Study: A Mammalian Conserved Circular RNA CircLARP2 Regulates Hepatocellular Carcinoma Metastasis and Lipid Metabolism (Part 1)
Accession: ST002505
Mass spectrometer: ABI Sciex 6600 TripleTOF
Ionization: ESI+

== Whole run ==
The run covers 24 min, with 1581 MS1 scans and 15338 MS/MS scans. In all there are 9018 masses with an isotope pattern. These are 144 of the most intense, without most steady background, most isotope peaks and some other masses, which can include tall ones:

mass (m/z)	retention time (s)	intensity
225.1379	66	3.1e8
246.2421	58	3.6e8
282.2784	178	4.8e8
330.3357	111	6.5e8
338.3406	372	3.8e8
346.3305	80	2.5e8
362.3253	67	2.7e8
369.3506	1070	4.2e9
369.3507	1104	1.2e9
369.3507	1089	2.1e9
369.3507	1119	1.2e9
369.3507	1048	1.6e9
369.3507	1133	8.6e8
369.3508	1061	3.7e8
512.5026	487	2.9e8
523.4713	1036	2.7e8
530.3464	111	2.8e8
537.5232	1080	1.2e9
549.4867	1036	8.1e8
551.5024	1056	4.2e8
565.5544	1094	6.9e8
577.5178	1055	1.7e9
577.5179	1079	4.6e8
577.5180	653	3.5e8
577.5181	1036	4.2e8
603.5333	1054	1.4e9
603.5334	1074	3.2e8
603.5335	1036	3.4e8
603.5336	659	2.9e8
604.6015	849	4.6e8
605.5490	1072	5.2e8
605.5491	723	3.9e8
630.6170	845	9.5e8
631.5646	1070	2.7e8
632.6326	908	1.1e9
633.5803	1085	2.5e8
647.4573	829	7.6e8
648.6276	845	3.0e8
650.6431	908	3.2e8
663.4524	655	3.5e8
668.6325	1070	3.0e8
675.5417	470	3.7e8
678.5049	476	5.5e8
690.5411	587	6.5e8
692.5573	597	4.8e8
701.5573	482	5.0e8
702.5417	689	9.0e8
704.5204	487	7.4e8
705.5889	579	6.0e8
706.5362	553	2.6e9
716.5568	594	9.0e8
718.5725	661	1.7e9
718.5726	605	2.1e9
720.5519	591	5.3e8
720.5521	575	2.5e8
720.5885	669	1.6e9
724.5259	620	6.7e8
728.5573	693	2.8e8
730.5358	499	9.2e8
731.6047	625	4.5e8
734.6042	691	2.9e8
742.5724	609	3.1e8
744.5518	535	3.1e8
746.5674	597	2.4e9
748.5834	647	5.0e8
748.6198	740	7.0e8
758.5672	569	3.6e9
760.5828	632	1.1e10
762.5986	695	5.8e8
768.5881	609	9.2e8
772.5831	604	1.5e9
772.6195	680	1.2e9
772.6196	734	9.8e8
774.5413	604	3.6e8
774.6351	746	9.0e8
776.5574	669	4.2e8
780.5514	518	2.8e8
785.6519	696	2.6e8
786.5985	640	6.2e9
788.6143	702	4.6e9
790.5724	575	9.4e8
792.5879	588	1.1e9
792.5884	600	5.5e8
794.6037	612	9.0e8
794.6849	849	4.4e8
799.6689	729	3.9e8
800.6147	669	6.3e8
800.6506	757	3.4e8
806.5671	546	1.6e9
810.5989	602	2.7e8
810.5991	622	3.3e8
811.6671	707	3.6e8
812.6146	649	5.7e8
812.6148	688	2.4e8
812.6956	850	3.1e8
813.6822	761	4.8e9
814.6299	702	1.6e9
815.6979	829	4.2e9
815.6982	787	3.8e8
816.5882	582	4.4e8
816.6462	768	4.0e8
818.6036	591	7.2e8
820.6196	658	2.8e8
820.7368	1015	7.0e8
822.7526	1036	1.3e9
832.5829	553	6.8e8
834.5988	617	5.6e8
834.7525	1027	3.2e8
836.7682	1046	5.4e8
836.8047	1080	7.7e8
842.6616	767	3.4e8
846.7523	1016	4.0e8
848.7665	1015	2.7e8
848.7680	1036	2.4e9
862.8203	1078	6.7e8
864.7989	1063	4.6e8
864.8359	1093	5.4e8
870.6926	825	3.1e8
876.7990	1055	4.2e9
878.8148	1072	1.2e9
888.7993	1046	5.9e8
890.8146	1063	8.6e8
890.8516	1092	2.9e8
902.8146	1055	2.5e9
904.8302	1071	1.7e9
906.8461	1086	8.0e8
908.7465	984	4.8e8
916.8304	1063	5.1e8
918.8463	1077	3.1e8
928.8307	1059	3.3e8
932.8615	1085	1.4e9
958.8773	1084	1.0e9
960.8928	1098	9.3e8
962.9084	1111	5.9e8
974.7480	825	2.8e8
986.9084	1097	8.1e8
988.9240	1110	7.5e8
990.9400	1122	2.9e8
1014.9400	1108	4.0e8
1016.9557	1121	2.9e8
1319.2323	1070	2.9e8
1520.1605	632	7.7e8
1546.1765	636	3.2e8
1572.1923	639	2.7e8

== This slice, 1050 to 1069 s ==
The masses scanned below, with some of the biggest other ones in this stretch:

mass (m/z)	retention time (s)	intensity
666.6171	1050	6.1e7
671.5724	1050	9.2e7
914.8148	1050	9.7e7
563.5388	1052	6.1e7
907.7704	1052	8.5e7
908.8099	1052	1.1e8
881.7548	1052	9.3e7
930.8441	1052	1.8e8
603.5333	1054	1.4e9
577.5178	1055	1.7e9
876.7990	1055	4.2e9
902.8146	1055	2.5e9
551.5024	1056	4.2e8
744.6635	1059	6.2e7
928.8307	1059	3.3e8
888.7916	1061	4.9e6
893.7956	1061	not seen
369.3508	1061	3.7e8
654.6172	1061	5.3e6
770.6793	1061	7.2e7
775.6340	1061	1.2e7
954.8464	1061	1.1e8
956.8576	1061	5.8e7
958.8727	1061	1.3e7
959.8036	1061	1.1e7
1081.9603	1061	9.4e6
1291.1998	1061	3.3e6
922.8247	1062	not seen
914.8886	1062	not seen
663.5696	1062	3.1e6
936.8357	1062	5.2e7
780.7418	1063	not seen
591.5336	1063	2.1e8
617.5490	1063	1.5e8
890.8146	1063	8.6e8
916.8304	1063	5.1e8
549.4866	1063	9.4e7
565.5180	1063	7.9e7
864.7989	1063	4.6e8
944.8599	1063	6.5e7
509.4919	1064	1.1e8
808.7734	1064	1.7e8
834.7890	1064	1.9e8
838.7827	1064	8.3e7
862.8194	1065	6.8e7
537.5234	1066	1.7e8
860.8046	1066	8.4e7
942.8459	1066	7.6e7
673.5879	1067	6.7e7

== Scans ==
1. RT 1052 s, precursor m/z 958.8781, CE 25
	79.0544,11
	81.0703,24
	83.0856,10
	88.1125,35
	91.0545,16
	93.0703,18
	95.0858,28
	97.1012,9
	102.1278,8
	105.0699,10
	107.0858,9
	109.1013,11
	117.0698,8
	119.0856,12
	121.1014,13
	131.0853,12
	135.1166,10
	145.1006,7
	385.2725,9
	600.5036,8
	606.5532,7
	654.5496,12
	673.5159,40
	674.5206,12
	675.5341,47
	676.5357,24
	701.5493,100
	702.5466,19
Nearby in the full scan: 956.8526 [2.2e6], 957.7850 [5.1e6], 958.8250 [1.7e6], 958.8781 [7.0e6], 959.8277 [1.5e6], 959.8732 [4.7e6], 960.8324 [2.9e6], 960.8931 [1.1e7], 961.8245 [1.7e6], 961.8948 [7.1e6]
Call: Tentative composition C61H116NO6+.

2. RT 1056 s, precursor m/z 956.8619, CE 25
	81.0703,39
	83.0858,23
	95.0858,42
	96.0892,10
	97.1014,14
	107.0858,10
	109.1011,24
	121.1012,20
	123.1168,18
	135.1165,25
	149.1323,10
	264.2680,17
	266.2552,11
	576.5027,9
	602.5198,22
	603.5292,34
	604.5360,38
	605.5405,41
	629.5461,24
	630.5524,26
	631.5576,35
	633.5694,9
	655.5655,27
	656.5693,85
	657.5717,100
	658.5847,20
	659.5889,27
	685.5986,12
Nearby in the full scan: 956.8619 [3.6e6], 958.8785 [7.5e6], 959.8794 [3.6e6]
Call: By mass alone: 135.1165 C10H15+, 109.1011 C8H13+, 95.0858 C7H11+, 83.0858 C6H11+, 81.0703 C6H9+. No confident formula. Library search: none.

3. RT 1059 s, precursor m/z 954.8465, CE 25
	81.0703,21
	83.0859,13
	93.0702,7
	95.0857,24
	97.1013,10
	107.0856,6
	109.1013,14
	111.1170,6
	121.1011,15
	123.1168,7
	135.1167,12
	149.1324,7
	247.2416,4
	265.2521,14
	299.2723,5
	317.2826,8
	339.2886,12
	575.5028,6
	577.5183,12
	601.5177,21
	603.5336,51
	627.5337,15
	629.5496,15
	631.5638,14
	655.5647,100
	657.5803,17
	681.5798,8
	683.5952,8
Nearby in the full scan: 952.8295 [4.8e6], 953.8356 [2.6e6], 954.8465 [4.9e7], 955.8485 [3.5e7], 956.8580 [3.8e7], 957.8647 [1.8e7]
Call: [M+NH4]+ of TG 58:5, C61H108O6 (rule-based lipid annotation).

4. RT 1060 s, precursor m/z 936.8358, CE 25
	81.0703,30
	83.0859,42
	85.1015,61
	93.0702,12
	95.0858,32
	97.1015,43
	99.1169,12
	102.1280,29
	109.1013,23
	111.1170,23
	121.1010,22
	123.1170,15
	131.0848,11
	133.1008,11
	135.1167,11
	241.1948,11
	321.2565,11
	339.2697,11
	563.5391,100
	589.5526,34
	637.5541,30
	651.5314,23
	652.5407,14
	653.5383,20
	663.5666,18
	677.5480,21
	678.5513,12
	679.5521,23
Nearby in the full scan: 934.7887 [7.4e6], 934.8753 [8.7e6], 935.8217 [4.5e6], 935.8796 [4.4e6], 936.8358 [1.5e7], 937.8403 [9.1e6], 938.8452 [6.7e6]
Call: Ion formula C61H110NO5+; adduct and structure open. Another ion of the same compound would help confirm this.

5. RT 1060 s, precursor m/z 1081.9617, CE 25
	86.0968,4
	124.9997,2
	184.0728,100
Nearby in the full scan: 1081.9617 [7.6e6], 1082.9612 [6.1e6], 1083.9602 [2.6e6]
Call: Tentative composition C65H130N2O7P+.

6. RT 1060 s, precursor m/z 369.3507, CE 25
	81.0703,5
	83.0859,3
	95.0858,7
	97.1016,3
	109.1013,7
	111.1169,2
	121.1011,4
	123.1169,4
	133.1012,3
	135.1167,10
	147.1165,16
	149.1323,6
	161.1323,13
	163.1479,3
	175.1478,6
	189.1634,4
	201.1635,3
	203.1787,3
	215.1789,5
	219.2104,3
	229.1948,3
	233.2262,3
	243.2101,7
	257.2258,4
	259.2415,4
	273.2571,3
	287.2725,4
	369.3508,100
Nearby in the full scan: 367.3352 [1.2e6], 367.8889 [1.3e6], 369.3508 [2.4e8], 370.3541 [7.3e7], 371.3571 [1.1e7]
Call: Peaks explained: 161.1323 C12H17+, 147.1165 C11H15+, 135.1167 C10H15+. Ion formula C27H45+; adduct and structure open. May be an in-source fragment.

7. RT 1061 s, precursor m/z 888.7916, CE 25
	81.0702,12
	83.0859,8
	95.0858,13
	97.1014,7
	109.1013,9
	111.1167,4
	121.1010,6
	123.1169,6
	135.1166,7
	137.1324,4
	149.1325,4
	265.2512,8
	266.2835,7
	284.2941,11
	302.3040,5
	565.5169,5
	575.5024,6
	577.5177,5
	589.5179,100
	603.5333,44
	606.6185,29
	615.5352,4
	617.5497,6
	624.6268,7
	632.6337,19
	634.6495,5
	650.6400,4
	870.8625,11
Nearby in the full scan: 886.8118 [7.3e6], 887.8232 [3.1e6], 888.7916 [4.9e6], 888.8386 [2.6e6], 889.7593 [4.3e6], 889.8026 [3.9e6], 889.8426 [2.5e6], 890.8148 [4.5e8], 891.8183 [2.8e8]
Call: By mass alone: 109.1013 C8H13+, 97.1014 C7H13+, 95.0858 C7H11+, 83.0859 C6H11+, 81.0702 C6H9+. No confident formula. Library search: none.

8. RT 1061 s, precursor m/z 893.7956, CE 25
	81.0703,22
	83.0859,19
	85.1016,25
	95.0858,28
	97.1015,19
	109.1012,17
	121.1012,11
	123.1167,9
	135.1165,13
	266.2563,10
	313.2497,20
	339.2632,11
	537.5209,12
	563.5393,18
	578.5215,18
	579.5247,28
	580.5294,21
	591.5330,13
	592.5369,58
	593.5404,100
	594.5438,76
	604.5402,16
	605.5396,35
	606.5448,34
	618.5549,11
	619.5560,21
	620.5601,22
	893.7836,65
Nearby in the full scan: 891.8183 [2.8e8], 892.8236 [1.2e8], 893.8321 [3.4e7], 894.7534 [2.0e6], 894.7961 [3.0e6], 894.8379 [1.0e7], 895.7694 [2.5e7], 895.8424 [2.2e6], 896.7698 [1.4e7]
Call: Tentative composition C59H105O5+. Another ion of the same compound would help confirm this.

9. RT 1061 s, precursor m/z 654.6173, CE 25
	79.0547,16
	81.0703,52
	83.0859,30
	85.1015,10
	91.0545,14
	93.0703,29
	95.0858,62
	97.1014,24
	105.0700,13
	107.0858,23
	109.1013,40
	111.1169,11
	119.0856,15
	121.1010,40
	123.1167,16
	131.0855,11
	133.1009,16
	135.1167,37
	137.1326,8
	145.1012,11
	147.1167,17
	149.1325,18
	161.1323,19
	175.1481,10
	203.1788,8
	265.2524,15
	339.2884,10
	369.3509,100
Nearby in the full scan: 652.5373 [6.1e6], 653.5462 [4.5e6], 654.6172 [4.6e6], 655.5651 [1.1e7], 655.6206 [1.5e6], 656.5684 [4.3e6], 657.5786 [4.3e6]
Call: [M+NH4]+ of CE 17:1, C44H76O2 (rule-based lipid annotation).

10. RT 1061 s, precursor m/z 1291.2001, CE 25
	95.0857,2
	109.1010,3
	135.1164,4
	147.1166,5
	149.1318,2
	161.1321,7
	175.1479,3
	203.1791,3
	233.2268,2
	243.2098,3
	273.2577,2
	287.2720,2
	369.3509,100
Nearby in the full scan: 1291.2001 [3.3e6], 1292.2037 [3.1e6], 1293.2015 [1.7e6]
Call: Comes out with scan 9, and the two masses fit one molecule, C44H76O2, as [M+NH4]+ there and [2M+NH4]+ here. Likely SE 28:1/16:1, CCCCCCC=CCCCCCCCC(=O)OC1CCC2(C)C(=CCC3C2CCC2(C)C(C(C)CCC(C)C(C)C)CCC32)C1 or a close isomer (C44H76O2, [2M+NH4]+). Another ion of the same compound would help confirm this.

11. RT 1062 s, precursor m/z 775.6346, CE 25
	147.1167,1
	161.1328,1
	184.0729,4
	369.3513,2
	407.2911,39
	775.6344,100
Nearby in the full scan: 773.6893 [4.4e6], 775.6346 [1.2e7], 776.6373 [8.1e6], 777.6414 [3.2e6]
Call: A weak lead: CE 26:6, C53H84O2, [M+Na]+. Another ion of the same compound would help confirm this.

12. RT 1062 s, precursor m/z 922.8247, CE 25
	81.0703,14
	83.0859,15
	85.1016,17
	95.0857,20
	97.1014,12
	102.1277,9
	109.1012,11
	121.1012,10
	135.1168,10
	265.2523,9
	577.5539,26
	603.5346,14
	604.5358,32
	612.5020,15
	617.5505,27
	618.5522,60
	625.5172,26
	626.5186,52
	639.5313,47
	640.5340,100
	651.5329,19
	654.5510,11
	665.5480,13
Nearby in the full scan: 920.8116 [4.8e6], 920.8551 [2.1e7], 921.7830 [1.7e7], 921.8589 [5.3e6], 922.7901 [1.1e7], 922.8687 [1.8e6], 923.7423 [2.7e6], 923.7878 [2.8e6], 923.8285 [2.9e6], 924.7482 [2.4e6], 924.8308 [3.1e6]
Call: Tentative composition C61H109O5+. What was isolated is the M+1 isotope of that ion.

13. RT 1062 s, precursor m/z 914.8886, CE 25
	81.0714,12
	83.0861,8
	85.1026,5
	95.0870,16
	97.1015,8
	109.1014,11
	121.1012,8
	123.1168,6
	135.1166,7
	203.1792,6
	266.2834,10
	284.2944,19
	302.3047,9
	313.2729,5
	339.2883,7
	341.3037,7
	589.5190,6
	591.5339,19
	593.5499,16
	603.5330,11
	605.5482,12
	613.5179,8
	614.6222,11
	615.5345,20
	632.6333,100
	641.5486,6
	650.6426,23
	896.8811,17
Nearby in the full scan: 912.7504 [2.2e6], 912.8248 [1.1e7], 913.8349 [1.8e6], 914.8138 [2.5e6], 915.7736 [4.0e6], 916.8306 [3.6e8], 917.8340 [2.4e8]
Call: Losses from the precursor: H2O to 896.8811. By mass alone: 135.1166 C10H15+, 121.1012 C9H13+, 109.1014 C8H13+, 97.1015 C7H13+, 83.0861 C6H11+. No confident formula. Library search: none.

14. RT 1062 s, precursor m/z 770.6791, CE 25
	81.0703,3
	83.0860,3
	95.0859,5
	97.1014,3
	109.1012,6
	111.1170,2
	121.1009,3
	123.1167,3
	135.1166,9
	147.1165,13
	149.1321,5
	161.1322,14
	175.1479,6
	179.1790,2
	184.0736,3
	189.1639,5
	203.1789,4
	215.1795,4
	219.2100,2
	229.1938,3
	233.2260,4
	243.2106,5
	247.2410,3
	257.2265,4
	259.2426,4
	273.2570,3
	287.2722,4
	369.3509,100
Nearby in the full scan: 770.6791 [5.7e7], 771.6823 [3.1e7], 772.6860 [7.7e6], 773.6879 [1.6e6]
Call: Comes out with scan 11, and together they fit one molecule, C53H84O2, as [M+Na]+ there and [M+NH4]+ here. The ion is then C53H88NO2+.

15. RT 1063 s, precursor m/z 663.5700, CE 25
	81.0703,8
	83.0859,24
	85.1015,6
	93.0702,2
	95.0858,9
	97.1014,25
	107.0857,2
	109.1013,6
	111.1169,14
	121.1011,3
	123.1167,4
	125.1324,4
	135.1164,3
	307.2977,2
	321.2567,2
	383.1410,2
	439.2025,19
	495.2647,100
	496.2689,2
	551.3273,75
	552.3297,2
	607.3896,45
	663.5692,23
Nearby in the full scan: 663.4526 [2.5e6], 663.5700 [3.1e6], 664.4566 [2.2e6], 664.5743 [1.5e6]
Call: Tentative composition C45H75O3+. Another ion of the same compound would help confirm this. Much of the strong signal is not assigned to this ion.

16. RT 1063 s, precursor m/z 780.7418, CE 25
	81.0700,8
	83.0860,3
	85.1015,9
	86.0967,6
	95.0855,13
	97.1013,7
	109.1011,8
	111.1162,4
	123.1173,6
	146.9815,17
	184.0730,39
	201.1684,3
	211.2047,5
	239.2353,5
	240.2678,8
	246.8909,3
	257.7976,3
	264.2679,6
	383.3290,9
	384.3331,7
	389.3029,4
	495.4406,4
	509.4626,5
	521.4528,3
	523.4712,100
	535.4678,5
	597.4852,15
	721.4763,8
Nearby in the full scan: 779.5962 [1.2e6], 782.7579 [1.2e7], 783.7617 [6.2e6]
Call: By mass alone: 109.1011 C8H13+, 97.1013 C7H13+, 95.0855 C7H11+, 85.1015 C6H13+, 81.0700 C6H9+. No confident formula. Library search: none.

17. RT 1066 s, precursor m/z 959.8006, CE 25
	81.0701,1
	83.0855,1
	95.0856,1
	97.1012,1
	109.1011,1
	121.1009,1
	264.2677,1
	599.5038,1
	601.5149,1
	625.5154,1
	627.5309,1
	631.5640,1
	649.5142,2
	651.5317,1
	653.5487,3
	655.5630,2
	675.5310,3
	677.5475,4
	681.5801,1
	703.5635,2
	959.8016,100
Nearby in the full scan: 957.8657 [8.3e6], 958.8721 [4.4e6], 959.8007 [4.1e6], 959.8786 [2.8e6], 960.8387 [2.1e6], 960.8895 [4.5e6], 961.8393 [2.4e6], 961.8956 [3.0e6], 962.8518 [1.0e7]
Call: Comes out with scan 3, and the two masses fit one molecule, C61H108O6, as [M+NH4]+ there and [M+Na]+ here. So this ion is probably C61H108NaO6+.

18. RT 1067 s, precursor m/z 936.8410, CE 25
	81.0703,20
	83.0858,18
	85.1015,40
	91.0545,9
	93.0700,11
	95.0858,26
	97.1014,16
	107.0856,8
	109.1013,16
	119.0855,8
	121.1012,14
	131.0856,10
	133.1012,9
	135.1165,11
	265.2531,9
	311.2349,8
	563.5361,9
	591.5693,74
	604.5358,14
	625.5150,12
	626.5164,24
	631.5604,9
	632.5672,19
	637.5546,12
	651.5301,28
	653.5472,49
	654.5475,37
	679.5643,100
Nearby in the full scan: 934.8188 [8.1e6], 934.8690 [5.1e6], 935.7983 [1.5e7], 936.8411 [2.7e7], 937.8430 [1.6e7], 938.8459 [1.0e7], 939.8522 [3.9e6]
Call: By mass alone: 97.1014 C7H13+, 95.0858 C7H11+, 85.1015 C6H13+, 83.0858 C6H11+, 81.0703 C6H9+. No confident formula. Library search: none.

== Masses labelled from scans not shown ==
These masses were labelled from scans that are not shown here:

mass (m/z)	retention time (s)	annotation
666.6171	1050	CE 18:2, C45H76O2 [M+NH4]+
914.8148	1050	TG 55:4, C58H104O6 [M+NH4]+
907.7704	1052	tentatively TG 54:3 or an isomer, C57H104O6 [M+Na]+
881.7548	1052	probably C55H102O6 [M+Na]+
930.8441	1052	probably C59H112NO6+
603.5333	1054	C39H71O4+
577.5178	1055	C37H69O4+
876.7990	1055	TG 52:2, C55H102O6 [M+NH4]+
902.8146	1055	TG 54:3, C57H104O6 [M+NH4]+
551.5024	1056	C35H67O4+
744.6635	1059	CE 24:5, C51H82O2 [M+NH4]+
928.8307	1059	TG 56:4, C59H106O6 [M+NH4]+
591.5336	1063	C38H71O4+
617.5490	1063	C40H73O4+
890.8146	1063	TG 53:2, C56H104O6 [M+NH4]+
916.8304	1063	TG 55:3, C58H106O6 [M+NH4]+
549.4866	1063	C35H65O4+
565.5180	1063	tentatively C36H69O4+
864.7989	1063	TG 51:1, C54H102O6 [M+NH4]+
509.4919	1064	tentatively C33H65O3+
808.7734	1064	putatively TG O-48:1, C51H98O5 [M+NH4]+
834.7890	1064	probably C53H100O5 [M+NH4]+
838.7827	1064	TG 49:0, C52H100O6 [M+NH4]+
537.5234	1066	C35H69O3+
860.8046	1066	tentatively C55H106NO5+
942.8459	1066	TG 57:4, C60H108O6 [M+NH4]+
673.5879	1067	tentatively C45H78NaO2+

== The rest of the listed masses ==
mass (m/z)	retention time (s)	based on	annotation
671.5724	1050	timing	probably [M+Na]+ of the molecule that gives 666.6171 (CE 18:2)
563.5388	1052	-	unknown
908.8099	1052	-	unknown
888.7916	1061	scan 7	unknown
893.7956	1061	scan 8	tentatively C59H105O5+ (not in the survey scan, so doubtful)
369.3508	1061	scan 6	C27H45+
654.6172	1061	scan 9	CE 17:1, C44H76O2 [M+NH4]+
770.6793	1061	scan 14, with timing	probably [M+NH4]+ of the molecule that gives 775.6340 (tentatively CE 26:6)
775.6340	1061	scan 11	tentatively CE 26:6, C53H84O2 [M+Na]+
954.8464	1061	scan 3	TG 58:5, C61H108O6 [M+NH4]+
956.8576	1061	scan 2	unknown
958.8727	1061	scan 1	tentatively C61H116NO6+
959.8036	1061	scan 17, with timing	probably [M+Na]+ of the molecule that gives 954.8464 (TG 58:5)
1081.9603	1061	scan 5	tentatively C65H130N2O7P+
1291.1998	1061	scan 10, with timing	probably [2M+NH4]+ of the molecule that gives 654.6172 (CE 17:1)
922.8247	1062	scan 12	perhaps an isotope peak of C61H109O5+ (not in the survey scan, so doubtful)
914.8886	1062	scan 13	unknown
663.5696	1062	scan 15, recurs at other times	tentatively C45H75O3+ (the spectrum may be mixed) (perhaps background, or a peak's tail)
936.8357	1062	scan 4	probably C61H110NO5+
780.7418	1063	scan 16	unknown
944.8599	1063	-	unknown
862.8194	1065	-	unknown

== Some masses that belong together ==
- At 1050 s, 2 masses probably come from one molecule, CE 18:2 (C45H76O2): 666.6171 [M+NH4]+ and 671.5724 [M+Na]+.
- At 1061 s, 2 masses probably come from one molecule, TG 58:5 (C61H108O6): 954.8464 [M+NH4]+ and 959.8036 [M+Na]+.
- At 1061 s, 2 masses probably come from one molecule, CE 17:1 (C44H76O2): 654.6172 [M+NH4]+ and 1291.1998 [2M+NH4]+.
- At 1061 s, 2 masses probably come from one molecule, tentatively CE 26:6 (C53H84O2): 775.6340 [M+Na]+ and 770.6793 [M+NH4]+.